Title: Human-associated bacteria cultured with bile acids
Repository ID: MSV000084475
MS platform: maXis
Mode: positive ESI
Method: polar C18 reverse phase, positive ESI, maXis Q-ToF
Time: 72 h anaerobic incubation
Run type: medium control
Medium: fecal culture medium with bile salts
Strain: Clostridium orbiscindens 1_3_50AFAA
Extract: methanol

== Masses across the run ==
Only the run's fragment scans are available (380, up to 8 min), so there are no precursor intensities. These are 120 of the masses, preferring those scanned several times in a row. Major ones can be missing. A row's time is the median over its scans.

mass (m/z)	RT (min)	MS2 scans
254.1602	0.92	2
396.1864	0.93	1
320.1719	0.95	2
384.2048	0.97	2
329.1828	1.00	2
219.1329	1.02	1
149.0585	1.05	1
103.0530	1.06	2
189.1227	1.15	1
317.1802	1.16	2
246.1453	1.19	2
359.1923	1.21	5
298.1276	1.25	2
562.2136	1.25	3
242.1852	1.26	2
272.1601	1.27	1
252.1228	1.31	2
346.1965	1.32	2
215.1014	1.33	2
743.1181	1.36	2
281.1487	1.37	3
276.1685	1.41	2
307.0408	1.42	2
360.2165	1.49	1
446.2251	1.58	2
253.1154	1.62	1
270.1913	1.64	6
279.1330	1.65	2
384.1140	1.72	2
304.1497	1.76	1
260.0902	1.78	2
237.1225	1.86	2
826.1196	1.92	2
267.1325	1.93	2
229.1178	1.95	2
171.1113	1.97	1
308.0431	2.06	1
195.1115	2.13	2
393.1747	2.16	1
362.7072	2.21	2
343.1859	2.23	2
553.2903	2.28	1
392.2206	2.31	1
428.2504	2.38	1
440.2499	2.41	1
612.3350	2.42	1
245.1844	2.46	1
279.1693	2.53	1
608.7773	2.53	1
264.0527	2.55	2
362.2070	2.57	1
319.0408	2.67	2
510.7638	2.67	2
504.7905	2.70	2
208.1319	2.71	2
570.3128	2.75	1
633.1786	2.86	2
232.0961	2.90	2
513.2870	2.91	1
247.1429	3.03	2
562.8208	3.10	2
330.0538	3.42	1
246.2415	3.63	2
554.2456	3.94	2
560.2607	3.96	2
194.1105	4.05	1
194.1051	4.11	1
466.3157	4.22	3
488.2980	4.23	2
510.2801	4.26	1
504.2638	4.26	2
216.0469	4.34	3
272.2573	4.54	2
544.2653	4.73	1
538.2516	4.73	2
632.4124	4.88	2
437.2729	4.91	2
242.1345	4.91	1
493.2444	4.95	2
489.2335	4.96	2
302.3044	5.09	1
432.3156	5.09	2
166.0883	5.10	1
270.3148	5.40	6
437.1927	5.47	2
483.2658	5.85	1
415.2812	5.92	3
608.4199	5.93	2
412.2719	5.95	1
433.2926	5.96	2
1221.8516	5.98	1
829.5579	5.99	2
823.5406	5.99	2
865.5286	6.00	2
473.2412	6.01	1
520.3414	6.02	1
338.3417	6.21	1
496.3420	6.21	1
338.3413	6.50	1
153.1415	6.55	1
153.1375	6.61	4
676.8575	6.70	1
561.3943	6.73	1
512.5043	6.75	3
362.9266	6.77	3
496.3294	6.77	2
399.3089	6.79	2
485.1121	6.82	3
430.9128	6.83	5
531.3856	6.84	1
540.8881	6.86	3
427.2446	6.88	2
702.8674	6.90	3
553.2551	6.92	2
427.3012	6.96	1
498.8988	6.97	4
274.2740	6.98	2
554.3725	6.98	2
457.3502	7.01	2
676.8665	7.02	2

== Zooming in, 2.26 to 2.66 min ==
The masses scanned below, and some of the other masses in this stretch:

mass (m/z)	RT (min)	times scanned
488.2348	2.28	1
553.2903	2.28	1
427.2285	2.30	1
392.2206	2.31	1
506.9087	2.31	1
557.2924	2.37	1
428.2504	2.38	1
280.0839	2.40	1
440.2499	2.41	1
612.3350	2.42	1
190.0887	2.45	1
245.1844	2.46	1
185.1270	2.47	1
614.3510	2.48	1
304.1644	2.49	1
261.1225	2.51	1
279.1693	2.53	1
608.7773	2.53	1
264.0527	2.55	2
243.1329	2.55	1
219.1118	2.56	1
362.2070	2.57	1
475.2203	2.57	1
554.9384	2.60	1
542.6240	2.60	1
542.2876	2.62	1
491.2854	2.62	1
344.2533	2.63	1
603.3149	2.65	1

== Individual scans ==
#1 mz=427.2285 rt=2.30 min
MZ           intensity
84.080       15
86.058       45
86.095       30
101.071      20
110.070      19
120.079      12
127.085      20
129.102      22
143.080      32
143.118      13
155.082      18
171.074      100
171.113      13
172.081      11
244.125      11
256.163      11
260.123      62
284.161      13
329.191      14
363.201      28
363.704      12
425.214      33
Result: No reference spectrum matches. No formula scored well. By mass alone: 101.071 C4H9N2O+, 84.080 C5H10N+.

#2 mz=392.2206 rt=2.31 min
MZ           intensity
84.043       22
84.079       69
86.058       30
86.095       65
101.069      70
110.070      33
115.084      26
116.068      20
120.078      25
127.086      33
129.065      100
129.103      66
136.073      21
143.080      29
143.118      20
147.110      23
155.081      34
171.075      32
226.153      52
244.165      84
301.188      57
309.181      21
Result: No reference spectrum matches. No formula scored well. By mass alone: 129.103 C6H13N2O+, 129.065 C5H9N2O2+.

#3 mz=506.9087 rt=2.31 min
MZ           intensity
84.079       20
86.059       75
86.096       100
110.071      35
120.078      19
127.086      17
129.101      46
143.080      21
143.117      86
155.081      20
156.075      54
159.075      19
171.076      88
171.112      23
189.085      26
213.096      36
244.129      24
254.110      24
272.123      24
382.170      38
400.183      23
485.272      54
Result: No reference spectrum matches. No formula scored well. By mass alone: 171.076 C7H11N2O3+, 159.075 C6H11N2O3+, 86.096 C5H12N+, 86.059 C4H8NO+. Often a marker: 86.096 (leucine or isoleucine immonium); isomers are possible.

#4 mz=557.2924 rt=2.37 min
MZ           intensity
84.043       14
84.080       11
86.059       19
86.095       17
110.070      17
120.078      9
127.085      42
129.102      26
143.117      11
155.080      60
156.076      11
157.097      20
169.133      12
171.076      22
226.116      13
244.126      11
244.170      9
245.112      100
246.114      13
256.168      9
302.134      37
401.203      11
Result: Likely formula C24H40N6O9 ([M+H]+, ion C24H41N6O9+).
Annotated peaks:
86.059: C4H8NO+
110.070: C5H8N3+
129.102: C6H13N2O+
155.080: C5H9N5O+•
156.076: C6H10N3O2+
157.097: C7H13N2O2+
169.133: C9H17N2O+
171.076: C7H11N2O3+
244.126: C5H18N5O6+
244.170: C16H22NO+
245.112: C10H17N2O5+
302.134: C12H20N3O6+
401.203: C17H29N4O7+
Structure candidates for C24H40N6O9 [M+H]+, most likely first:
CC(C)C(NC(=O)CN)C(=O)NC(C(=O)NCC(=O)N1CCCC1C(=O)NC(CCC(=O)O)C(=O)O)C(C)C (in silico) (15%)
other (85%)

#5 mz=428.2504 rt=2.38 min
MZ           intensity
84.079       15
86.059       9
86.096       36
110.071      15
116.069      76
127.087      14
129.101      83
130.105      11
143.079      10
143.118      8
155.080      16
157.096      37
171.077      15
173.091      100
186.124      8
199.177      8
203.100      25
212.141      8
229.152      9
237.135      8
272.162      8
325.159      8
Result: Likely formula C19H33N5O6 ([M+H]+, ion C19H34N5O6+).
Annotated peaks:
86.096: C5H12N+
110.071: C5H8N3+
127.087: C6H11N2O+
143.118: C7H15N2O+
155.080: C5H9N5O+•
171.077: C7H11N2O3+
173.091: C7H13N2O3+
186.124: C8H16N3O2+
Structure candidates for C19H33N5O6 [M+H]+, most likely first:
CC(C)C(NC(=O)CN)C(=O)NC(C(=O)NCC(=O)N1CCCC1C(=O)O)C(C)C (in silico) (10%)
other (90%)

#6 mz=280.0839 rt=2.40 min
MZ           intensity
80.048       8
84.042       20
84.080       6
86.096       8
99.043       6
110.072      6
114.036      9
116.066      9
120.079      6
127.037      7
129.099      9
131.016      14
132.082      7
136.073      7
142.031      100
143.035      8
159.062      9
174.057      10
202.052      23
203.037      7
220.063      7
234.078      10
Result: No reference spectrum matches. No formula scored well. Precursor loses CH2O2 to 234.078. By mass alone: 86.096 C5H12N+.

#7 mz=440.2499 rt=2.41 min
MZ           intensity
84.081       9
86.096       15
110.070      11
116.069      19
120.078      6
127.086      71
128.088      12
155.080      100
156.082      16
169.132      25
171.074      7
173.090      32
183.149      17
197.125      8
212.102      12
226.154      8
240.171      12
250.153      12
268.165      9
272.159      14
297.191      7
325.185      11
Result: Tentatively CC(C)CC(NC(=O)C1CCCN1C(=O)CN)C(=O)NCC(=O)N1CCCC1C(=O)O or a related isomer (C20H33N5O6, [M+H]+).
Annotated peaks:
84.081: C5H10N+
86.096: C5H12N+
110.070: C5H8N3+
127.086: C6H11N2O+
155.080: C5H9N5O+•
183.149: C10H19N2O+
197.125: C5H17N4O4+
212.102: C9H14N3O3+
226.154: C11H20N3O2+
240.171: C12H22N3O2+
268.165: C13H22N3O3+
272.159: C12H22N3O4+
297.191: C14H25N4O3+
Structure candidates for C20H33N5O6 [M+H]+, most likely first:
CC(C)CC(NC(=O)C1CCCN1C(=O)CN)C(=O)NCC(=O)N1CCCC1C(=O)O (39%)
CCC(C)C(NC(=O)C1CCCN1C(=O)CN)C(=O)NCC(=O)N1CCCC1C(=O)O (15%)
other (46%)

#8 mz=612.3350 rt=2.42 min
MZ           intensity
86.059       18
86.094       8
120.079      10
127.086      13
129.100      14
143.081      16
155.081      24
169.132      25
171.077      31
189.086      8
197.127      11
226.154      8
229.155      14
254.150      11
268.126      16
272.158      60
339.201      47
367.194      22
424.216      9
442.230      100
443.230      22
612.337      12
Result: Ion formula probably C27H46N7O9+.
Annotated peaks:
143.081: C6H11N2O2+
155.081: C7H11N2O2+
171.077: C7H11N2O3+
197.127: C8H15N5O+•
229.155: C11H21N2O3+
254.150: C12H20N3O3+
272.158: C10H20N6O3+•
424.216: C14H30N7O8+
442.230: C19H32N5O7+
612.337: C27H46N7O9+ precursor

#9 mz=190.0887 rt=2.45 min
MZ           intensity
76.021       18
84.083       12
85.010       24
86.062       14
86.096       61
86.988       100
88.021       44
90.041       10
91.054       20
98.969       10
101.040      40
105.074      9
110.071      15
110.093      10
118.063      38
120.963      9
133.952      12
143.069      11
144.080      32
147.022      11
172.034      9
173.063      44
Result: Ion formula probably C8H16NO2S+. The call may need more than this one scan. Some main peaks are unassigned, so the spectrum may be mixed.

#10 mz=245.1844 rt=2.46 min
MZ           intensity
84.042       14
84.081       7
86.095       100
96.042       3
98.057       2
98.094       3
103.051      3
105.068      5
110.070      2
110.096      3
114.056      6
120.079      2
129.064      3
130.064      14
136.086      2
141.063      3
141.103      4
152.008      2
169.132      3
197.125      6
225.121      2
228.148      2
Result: The ion is C12H25N2O3+. A better scan would help confirm this.

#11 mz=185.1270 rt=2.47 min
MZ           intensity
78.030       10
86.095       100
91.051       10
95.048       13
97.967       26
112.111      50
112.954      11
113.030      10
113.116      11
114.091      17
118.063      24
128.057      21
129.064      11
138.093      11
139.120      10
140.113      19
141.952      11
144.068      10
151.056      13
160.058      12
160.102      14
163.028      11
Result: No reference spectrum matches. No formula scored well. Precursor loses CH2O2 to 139.120, C4H8 to 129.064. By mass alone: 112.111 C7H14N+.

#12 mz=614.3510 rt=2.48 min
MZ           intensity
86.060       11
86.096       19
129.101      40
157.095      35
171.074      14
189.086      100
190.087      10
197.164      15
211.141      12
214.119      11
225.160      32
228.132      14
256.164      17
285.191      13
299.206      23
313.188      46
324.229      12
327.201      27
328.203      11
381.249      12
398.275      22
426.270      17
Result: Likely formula C27H47N7O9 ([M+H]+, ion C27H48N7O9+).
Annotated peaks:
86.060: C4H8NO+
86.096: C5H12N+
171.074: C5H9N5O2+•
189.086: C7H13N2O4+
197.164: C11H21N2O+
211.141: C6H19N4O4+
214.119: C9H16N3O3+
225.160: C12H21N2O2+
228.132: C8H16N6O2+•
285.191: C13H25N4O3+
313.188: C14H25N4O4+
324.229: C17H30N3O3+

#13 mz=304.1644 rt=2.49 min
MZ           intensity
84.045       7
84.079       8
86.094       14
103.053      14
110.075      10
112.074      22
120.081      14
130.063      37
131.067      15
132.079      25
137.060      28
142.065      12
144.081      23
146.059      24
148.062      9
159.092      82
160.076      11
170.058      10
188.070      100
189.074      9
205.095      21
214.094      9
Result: Tentatively tryptophylvaline, CC(C)C(NC(=O)C(N)Cc1c[nH]c2ccccc12)C(=O)O or a related isomer (C16H21N3O3, [M+H]+). A better scan would help confirm this.
Annotated peaks:
84.045: C4H6NO+
103.053: C8H7+
120.081: C8H10N+
137.060: C8H9O2+
142.065: C10H8N+
144.081: C10H10N+
146.059: C9H8NO+
159.092: C10H11N2+
160.076: C10H10NO+
188.070: C11H10NO2+

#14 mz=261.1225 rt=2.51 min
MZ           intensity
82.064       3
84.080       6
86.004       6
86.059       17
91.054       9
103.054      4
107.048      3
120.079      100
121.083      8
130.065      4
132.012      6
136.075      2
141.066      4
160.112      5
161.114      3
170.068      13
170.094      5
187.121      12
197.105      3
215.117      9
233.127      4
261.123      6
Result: The ion is C14H17N2O3+.

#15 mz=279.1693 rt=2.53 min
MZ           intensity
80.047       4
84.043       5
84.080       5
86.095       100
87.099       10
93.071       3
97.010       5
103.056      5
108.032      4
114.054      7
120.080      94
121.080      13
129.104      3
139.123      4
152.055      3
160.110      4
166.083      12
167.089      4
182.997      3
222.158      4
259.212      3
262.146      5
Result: The ion is C15H23N2O3+. A better scan would help confirm this. Some main peaks are unassigned, so the spectrum may be mixed.

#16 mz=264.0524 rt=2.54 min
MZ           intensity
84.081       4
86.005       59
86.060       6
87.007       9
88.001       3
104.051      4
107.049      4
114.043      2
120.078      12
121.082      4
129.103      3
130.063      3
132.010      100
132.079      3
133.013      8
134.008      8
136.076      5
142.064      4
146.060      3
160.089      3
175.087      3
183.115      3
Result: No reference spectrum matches. No formula scored well. Precursor loses C5H8O4 to 132.010. By mass alone: 86.060 C4H8NO+.

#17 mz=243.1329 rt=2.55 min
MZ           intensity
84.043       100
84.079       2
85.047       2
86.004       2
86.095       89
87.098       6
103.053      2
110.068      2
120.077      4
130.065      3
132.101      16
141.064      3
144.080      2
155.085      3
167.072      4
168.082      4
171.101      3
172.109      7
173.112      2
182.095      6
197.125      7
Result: Ion formula probably C11H19N2O4+. A better scan would help confirm this.

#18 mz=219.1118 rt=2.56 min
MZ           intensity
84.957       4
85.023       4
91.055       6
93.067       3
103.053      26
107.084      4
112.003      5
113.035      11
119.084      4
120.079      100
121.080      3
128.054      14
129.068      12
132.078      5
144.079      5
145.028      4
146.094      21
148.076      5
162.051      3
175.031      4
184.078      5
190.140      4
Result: The ion is C12H15N2O2+. A better scan would help confirm this.

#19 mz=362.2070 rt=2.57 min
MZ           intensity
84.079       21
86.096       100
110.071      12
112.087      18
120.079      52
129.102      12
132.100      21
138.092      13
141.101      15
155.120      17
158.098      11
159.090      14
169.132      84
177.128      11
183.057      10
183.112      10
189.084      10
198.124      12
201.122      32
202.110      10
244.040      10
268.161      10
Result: Ion formula probably C19H28N3O4+.

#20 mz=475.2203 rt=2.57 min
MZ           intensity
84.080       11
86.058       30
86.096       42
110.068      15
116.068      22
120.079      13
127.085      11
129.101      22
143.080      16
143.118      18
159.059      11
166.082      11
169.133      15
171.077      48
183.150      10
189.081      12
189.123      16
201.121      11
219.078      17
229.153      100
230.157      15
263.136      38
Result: Likely formula C20H34N4O7S ([M+H]+, ion C20H35N4O7S+). A better scan would help confirm this.
Annotated peaks:
84.080: C5H10N+
86.096: C5H12N+
129.101: C6H13N2O+
143.118: C7H15N2O+
159.059: C6H11N2OS+
166.082: C4H12N3O4+
169.133: C9H17N2O+
171.077: C7H11N2O3+
183.150: C10H19N2O+
189.081: C6H13N4OS+
189.123: C8H17N2O3+
Structure candidates for C20H34N4O7S [M+H]+, most likely first:
CCC(C)C(NC(=O)C1CCCN1C(=O)C(CCSC)NC(=O)C(N)CC(=O)O)C(=O)O (in silico) (8%)
CSCCC(NC(=O)C(N)CC(=O)O)C(=O)N1CCCC1C(=O)NC(CC(C)C)C(=O)O (in silico) (3%)
other (89%)

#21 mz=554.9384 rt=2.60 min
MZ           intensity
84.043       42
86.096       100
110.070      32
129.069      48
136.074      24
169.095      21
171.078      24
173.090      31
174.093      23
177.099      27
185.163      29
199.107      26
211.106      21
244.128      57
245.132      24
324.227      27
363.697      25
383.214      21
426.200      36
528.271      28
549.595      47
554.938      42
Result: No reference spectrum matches. No formula scored well. By mass alone: 129.069 C10H9+, 86.096 C5H12N+. Often a marker: 86.096 (leucine or isoleucine immonium); isomers are possible.

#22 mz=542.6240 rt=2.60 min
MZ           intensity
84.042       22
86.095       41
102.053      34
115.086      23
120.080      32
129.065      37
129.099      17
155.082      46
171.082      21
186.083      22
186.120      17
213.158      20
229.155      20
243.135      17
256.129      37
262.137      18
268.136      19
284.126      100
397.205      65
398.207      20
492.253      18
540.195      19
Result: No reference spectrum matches. No formula scored well. By mass alone: 129.065 C5H9N2O2+, 115.086 C5H11N2O+.

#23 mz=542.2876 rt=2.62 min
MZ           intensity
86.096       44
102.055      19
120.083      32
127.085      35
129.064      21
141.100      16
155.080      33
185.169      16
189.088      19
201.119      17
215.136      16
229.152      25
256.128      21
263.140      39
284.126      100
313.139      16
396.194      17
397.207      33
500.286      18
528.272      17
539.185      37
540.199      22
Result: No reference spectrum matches. No formula scored well. By mass alone: 102.055 C4H8NO2+, 86.096 C5H12N+. Often a marker: 86.096 (leucine or isoleucine immonium); isomers are possible.

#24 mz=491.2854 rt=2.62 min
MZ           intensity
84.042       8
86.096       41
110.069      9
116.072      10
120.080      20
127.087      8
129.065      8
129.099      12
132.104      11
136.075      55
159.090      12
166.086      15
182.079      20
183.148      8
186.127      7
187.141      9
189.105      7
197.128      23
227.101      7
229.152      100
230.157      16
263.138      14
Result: Ion formula probably C25H39N4O6+.
Annotated peaks:
86.096: C5H12N+
116.072: C5H10NO2+
120.080: C8H10N+
127.087: C6H11N2O+
136.075: C6H8N4+•
166.086: C9H12NO2+
186.127: C13H16N+
197.128: C10H17N2O2+
263.138: C14H19N2O3+
Structure candidates for C25H38N4O6 [M+H]+, most likely first:
tyrosyl-l-valyl-l-prolyl-l-leucine, CC(C)CC(NC(=O)C1CCCN1C(=O)C(NC(=O)C(N)Cc1ccc(O)cc1)C(C)C)C(=O)O (23%)
other (77%)

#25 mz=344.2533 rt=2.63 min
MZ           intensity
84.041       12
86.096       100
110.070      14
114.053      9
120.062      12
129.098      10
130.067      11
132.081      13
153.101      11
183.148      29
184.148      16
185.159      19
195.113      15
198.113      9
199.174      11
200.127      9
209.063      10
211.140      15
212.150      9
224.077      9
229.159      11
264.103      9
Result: Ion formula probably C17H34N3O4+. A better scan would help confirm this.

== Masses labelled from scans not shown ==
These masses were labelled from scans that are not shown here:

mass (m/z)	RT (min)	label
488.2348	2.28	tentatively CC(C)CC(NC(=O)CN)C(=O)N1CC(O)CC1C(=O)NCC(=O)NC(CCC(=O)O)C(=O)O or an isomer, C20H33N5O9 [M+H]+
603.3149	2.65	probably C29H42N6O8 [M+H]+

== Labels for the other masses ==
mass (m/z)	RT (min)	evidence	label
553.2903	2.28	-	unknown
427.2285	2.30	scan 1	unknown
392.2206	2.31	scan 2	unknown
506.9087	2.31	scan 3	unknown
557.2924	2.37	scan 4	probably C24H40N6O9 [M+H]+
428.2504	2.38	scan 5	probably C19H33N5O6 [M+H]+
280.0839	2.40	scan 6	unknown
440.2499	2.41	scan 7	tentatively CC(C)CC(NC(=O)C1CCCN1C(=O)CN)C(=O)NCC(=O)N1CCCC1C(=O)O or an isomer, C20H33N5O6 [M+H]+
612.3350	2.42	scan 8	tentatively C27H46N7O9+
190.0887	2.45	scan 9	tentatively C8H16NO2S+ (the spectrum may be mixed)
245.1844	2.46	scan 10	probably C12H25N2O3+
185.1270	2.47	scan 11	unknown
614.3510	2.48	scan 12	probably C27H47N7O9 [M+H]+
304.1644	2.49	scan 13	tentatively tryptophylvaline or an isomer, C16H21N3O3 [M+H]+
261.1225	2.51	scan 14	probably C14H17N2O3+
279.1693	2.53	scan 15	probably C15H23N2O3+ (the spectrum may be mixed)
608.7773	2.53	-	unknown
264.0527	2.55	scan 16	unknown
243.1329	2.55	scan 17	tentatively C11H19N2O4+
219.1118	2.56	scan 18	probably C12H15N2O2+
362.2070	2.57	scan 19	tentatively C19H28N3O4+
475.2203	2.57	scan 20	probably C20H34N4O7S [M+H]+
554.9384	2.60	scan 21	unknown
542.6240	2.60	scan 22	unknown
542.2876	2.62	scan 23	unknown
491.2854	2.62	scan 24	tentatively C25H39N4O6+
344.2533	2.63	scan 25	tentatively C17H34N3O4+